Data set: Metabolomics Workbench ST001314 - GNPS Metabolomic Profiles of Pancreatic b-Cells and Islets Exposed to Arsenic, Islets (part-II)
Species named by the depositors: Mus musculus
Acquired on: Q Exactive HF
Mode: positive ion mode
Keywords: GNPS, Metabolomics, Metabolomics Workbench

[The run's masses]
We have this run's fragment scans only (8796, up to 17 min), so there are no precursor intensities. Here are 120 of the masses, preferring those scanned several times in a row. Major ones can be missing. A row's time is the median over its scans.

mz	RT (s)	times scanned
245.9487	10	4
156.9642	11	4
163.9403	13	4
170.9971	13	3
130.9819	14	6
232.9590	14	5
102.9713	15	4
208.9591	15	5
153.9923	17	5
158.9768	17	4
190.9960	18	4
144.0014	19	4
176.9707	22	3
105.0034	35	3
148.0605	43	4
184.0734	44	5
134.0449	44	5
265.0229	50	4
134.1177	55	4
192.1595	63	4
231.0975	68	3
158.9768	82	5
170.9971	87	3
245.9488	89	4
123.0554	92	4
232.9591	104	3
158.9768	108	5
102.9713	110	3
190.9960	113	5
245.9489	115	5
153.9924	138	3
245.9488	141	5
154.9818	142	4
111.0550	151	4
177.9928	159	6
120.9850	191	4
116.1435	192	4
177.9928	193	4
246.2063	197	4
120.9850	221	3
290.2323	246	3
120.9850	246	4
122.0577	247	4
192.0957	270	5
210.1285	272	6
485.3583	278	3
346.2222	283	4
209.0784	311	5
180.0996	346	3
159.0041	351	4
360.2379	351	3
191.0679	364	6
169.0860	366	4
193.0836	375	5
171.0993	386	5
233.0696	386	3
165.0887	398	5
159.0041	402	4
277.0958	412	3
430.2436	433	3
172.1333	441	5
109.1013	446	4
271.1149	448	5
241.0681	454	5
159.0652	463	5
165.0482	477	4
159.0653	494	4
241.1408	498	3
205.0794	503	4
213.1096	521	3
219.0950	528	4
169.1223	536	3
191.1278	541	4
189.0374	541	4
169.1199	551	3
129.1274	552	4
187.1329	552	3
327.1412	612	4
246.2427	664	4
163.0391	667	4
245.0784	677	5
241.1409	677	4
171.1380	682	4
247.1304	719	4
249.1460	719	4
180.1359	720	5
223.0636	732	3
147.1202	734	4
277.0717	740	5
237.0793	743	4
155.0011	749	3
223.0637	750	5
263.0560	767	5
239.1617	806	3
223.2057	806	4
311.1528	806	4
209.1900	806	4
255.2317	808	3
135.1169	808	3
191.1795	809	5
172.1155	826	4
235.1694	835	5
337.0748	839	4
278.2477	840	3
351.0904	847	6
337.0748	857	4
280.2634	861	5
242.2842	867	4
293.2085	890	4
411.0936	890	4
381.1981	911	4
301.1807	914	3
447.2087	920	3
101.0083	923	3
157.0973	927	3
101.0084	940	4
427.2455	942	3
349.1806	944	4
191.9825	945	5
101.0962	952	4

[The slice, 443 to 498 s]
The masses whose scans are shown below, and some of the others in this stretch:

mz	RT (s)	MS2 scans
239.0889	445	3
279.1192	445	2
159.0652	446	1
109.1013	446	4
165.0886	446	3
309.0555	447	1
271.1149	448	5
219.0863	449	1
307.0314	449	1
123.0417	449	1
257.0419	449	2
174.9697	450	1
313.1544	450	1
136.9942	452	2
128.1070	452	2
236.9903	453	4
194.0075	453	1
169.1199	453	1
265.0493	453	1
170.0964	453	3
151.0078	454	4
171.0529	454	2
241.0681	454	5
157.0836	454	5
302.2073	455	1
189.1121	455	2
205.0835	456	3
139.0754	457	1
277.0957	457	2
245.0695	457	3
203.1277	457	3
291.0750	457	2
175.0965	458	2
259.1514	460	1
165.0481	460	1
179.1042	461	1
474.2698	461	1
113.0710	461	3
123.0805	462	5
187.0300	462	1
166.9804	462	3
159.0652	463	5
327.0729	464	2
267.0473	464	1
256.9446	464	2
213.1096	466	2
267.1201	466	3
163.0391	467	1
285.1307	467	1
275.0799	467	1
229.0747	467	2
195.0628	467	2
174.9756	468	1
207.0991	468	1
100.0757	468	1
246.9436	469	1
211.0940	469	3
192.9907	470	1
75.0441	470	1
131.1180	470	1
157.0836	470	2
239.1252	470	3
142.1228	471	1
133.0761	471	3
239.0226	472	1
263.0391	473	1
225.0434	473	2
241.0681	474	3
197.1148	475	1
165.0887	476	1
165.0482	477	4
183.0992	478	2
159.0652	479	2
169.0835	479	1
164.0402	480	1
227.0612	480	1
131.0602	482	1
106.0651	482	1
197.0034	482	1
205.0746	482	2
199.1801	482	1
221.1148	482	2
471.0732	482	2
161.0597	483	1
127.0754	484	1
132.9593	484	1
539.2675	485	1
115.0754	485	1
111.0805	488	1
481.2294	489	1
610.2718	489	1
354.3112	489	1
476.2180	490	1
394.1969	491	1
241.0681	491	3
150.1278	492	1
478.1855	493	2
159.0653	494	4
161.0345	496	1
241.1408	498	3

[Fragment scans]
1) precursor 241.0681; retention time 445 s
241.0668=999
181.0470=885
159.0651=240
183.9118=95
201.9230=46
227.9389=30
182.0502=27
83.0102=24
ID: Likely triacetin, CC(=O)OCC(COC(C)=O)OC(C)=O (C9H14O6, [M+Na]+). (p = 0.89).
Assigned peaks: 241.0668 C9H14NaO6+ (precursor); 181.0470 C7H10NaO4+ (loss of C2H4O2); 159.0651 C7H11O4+ (loss of C2H3NaO2)
Ranked candidates for C9H14O6 [M+Na]+: triacetin, CC(=O)OCC(COC(C)=O)OC(C)=O: 0.89; none of these: 0.11

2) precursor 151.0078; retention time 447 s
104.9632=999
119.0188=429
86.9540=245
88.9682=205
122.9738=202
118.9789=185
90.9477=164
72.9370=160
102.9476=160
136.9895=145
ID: Reads as inorganic or metal-containing ion. (p = 0.80)

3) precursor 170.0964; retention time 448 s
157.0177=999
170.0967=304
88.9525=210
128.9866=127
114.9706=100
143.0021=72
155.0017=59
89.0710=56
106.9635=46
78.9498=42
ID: Ion formula probably C12H12N+. Much of the strong signal is not assigned to this ion.

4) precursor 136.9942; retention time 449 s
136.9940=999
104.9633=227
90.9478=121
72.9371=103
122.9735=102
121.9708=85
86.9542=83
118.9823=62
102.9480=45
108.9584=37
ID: Reads as inorganic or metal-containing ion. (p = 0.80)

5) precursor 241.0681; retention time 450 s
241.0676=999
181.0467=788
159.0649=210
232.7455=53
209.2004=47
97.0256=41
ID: [M+Na]+ of C9H14O6; best candidate, uncertain: triacetin, CC(=O)OCC(COC(C)=O)OC(C)=O. (p = 0.56).
Assigned peaks: 241.0676 C9H14NaO6+ (precursor); 181.0467 C7H10NaO4+ (loss of C2H4O2); 159.0649 C7H11O4+ (loss of C2H3NaO2); 97.0256 C3H6NaO2+ (loss of C6H8O4)
Ranked candidates for C9H14O6 [M+Na]+: triacetin, CC(=O)OCC(COC(C)=O)OC(C)=O: 0.56; dimethyl 3-acetyloxypentanedioate, COC(=O)CC(CC(=O)OC)OC(C)=O: 0.06; none of these: 0.38

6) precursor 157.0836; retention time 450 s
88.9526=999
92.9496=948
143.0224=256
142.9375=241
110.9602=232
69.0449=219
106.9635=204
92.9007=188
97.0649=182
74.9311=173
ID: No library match. Formula: undetermined.

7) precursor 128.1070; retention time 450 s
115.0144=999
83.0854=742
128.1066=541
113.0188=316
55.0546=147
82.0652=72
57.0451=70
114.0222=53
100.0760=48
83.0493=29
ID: Ion formula probably C7H14NO+.

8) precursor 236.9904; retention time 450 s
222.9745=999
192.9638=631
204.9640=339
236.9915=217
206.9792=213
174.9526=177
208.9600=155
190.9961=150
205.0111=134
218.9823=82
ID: Reads as inorganic or metal-containing ion. (p = 0.80)

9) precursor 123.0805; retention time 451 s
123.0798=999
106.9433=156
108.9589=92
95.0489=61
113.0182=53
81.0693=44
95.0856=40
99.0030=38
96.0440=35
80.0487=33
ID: Ion C8H11O+, likely [M+H]+ of C8H10O; structure open.

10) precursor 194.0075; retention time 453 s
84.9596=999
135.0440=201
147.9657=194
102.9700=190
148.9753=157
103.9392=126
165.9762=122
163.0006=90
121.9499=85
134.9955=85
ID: Reads as inorganic or metal-containing ion. (p = 0.80)

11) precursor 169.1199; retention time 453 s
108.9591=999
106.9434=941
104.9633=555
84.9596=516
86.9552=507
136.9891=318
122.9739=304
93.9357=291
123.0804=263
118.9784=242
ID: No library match. Formula: undetermined.

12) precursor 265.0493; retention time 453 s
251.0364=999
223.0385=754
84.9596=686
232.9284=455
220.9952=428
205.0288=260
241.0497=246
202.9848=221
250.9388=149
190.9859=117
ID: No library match. Formula: undetermined. Mass differences fit C2H2O to 223.0385, C2H4O2 to 205.0288.

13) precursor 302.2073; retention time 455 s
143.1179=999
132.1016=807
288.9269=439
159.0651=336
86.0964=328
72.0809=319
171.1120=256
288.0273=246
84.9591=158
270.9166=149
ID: Ion C14H28N3O4+, likely [M+H]+ of C14H27N3O4; structure open. (p = 1.00).
Assigned peaks: 171.1120 C8H15N2O2+ (loss of C6H13NO2); 159.0651 C7H11O4+ (loss of C7H17N3); 143.1179 C7H15N2O+ (loss of C7H13NO3); 132.1016 C6H14NO2+ (loss of C8H14N2O2); 86.0964 C5H12N+; 72.0809 C4H10N+

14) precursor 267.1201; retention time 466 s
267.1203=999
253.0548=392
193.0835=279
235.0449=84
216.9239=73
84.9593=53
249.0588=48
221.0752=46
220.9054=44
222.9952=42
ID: Ion formula probably C12H20NaO5+.

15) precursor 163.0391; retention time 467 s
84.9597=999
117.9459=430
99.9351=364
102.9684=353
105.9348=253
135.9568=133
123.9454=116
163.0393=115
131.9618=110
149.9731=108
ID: Reads as inorganic or metal-containing ion. (p = 0.80)

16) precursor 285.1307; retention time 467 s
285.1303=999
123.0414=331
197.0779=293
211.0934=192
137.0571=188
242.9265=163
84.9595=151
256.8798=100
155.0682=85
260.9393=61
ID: Ion C12H22NaO6+, likely [M+Na]+ of C12H22O6; structure open. (p = 0.70).
Assigned peaks: 285.1303 C12H22NaO6+ (precursor); 211.0934 C9H16NaO4+ (loss of C3H6O2); 197.0779 C8H14NaO4+ (loss of C4H8O2); 155.0682 C6H12NaO3+ (loss of C6H10O3); 137.0571 C6H10NaO2+ (loss of C6H12O4); 123.0414 C5H8NaO2+ (loss of C7H14O4)

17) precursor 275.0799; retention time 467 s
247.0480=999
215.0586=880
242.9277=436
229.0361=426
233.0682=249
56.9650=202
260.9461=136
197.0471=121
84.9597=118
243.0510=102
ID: Reads as metal adduct ion. (p = 0.60)

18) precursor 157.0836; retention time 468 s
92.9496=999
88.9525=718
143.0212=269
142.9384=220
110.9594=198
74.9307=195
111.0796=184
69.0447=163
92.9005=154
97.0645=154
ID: Ion formula probably C6H14NaO3+. This spectrum alone may not be enough to confirm it.

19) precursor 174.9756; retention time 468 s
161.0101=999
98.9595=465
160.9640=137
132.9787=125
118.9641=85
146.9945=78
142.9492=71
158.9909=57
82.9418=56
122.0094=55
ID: Reads as inorganic or metal-containing ion. (p = 0.80)

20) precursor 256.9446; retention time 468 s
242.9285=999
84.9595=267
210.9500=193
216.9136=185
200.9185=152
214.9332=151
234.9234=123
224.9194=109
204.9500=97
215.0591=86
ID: Reads as inorganic or metal-containing ion. (p = 0.80)

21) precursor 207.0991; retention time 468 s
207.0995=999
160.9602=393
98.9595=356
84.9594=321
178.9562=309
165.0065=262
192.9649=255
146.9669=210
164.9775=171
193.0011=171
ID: Ion formula probably C10H16NaO3+. Possibly formed in the source. Much of the strong signal is not assigned to this ion.

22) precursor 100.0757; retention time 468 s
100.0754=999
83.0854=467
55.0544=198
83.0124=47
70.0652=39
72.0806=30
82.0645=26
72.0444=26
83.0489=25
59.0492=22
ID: Composition C5H10NO+; not identified further.

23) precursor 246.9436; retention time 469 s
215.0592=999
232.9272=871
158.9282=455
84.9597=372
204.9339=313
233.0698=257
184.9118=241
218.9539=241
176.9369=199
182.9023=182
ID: Reads as inorganic or metal-containing ion. (p = 0.80)

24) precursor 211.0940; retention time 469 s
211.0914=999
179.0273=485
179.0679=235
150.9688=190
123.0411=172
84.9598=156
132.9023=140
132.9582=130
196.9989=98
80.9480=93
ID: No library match. Formula: undetermined. Mass differences fit CH4O to 179.0679.

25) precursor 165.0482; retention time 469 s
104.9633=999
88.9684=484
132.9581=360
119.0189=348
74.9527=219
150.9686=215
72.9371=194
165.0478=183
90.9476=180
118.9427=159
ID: Reads as inorganic or metal-containing ion. (p = 0.80)

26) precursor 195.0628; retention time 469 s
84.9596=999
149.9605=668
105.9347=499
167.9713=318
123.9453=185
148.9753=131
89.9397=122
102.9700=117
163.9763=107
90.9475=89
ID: Reads as inorganic or metal-containing ion. (p = 0.80)

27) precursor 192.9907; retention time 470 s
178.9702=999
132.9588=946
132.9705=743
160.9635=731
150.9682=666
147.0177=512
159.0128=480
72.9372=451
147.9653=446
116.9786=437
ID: Reads as inorganic or metal-containing ion. (p = 0.80)

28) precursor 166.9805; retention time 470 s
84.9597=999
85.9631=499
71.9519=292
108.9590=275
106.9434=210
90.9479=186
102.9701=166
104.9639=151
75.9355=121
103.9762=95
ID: Reads as inorganic or metal-containing ion. (p = 0.80)

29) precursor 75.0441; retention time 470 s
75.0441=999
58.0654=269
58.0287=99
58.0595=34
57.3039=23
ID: Ion formula probably C3H7O2+. This scan alone may not settle the call.

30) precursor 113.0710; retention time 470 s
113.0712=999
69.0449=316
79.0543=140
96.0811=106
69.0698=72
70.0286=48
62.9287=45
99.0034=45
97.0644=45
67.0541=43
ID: Ion C5H9N2O+, likely [M+H]+ of C5H8N2O; structure open.

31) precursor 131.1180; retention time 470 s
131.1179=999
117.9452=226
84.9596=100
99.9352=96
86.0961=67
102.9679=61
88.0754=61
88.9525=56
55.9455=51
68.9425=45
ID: Ion formula probably C6H15N2O+.

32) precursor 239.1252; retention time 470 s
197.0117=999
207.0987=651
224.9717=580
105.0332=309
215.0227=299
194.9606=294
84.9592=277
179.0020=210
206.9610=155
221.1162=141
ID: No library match. Formula: undetermined. Mass differences fit CH4O to 207.0987.

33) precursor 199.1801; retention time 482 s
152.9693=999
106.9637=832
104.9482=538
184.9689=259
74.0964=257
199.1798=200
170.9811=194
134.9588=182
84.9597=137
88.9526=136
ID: Reads as inorganic or metal-containing ion. (p = 0.80)

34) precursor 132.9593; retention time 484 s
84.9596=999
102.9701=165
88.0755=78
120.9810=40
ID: Reads as inorganic or metal-containing ion. (p = 0.65)

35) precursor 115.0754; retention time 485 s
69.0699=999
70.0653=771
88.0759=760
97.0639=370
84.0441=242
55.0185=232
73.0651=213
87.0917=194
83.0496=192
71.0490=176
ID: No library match. Formula: undetermined. Mass differences fit H2O to 97.0639, CH4O to 83.0496, C2H2O to 73.0651, CH2O2 to 69.0699.

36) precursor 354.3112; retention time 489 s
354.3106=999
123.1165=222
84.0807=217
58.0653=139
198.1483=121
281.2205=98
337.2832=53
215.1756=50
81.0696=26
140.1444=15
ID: Ion C20H40N3O2+, likely [M+H]+ of C20H39N3O2; structure open. (p = 0.99).
Assigned peaks: 354.3106 C20H40N3O2+ (precursor); 215.1756 C11H23N2O2+ (loss of C9H17N); 198.1483 C11H20NO2+ (loss of C9H20N2); 123.1165 C9H15+; 84.0807 C5H10N+; 81.0696 C6H9+; 58.0653 C3H8N+
Ranked candidates for C20H39N3O2 [M+H]+: CC1(C)CC(NC(=O)CCCCCCCCCC(N)=O)CC(C)(C)N1 (in silico): 0.20; none of these: 0.80

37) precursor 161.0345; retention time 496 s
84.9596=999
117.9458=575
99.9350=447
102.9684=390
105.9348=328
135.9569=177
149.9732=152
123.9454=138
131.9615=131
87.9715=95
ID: Reads as inorganic or metal-containing ion. (p = 0.80)

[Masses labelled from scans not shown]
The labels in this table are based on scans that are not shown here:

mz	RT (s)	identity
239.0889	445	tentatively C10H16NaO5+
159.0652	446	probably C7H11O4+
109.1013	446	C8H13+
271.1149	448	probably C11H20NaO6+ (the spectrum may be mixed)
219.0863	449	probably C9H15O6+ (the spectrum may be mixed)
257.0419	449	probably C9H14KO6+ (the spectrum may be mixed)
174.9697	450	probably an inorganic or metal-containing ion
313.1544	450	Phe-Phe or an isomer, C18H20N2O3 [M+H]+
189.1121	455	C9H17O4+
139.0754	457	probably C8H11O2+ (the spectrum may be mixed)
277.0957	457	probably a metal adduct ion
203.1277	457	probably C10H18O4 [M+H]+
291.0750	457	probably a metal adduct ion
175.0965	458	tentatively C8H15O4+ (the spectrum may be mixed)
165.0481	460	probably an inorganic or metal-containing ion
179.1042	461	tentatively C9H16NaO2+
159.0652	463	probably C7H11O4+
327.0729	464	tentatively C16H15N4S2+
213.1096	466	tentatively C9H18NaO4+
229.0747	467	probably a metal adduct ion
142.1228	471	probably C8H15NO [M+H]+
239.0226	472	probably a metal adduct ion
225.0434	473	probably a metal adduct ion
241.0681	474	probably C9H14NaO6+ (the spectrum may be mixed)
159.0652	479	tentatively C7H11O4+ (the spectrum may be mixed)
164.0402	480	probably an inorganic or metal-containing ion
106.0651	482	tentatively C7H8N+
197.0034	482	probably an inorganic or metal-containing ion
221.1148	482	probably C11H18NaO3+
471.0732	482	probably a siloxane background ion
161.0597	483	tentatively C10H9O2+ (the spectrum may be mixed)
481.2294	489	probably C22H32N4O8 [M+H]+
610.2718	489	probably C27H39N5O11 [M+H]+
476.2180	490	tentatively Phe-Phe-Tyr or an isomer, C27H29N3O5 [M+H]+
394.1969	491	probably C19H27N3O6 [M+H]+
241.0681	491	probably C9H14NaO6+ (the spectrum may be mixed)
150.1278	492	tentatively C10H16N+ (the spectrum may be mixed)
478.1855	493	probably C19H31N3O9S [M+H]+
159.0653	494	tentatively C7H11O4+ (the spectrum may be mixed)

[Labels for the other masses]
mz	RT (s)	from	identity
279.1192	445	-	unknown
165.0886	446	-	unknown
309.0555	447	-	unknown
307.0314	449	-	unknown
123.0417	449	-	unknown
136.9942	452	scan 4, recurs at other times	probably an inorganic or metal-containing ion (perhaps background, or a peak's tail)
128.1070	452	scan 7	tentatively C7H14NO+
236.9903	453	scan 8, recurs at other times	probably an inorganic or metal-containing ion (perhaps background, or a peak's tail)
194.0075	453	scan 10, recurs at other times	probably an inorganic or metal-containing ion (perhaps background, or a peak's tail)
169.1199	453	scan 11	unknown
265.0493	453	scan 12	unknown
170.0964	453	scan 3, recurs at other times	tentatively C12H12N+ (the spectrum may be mixed) (perhaps background, or a peak's tail)
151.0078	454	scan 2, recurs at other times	probably an inorganic or metal-containing ion (perhaps background, or a peak's tail)
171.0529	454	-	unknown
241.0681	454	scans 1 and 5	likely triacetin, C9H14O6 [M+Na]+
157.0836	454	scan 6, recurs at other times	unknown (perhaps background, or a peak's tail)
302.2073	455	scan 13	probably C14H27N3O4 [M+H]+
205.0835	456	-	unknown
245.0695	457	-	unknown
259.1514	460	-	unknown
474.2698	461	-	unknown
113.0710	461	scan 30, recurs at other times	probably C5H8N2O [M+H]+ (perhaps background, or a peak's tail)
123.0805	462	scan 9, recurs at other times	probably C8H10O [M+H]+ (perhaps background, or a peak's tail)
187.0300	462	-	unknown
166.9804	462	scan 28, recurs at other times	probably an inorganic or metal-containing ion (perhaps background, or a peak's tail)
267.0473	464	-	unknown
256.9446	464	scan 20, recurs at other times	probably an inorganic or metal-containing ion (perhaps background, or a peak's tail)
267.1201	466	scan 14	tentatively C12H20NaO5+
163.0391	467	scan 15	probably an inorganic or metal-containing ion
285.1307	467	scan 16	probably C12H22O6 [M+Na]+
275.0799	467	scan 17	probably a metal adduct ion
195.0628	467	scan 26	probably an inorganic or metal-containing ion
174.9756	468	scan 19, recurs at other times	probably an inorganic or metal-containing ion (perhaps background, or a peak's tail)
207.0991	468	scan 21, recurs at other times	tentatively C10H16NaO3+ (the spectrum may be mixed) (perhaps background, or a peak's tail)
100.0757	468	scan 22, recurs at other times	probably C5H10NO+ (perhaps background, or a peak's tail)
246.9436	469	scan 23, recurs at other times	probably an inorganic or metal-containing ion (perhaps background, or a peak's tail)
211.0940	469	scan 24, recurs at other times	unknown (perhaps background, or a peak's tail)
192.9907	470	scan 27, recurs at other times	probably an inorganic or metal-containing ion (perhaps background, or a peak's tail)
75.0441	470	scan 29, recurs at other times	tentatively C3H7O2+ (perhaps background, or a peak's tail)
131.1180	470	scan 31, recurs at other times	tentatively C6H15N2O+ (perhaps background, or a peak's tail)
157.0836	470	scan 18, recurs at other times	tentatively C6H14NaO3+ (perhaps background, or a peak's tail)
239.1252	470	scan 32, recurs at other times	unknown (perhaps background, or a peak's tail)
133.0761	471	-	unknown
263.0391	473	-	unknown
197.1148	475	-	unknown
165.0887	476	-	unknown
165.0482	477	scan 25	probably an inorganic or metal-containing ion
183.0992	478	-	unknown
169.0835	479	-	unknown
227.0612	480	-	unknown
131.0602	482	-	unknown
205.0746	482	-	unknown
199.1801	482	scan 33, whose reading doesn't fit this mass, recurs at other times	unknown (perhaps background, or a peak's tail)
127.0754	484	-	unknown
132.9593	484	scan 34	probably an inorganic or metal-containing ion
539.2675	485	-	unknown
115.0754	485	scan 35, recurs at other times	unknown (perhaps background, or a peak's tail)
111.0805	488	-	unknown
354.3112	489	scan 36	probably C20H39N3O2 [M+H]+
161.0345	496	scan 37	probably an inorganic or metal-containing ion
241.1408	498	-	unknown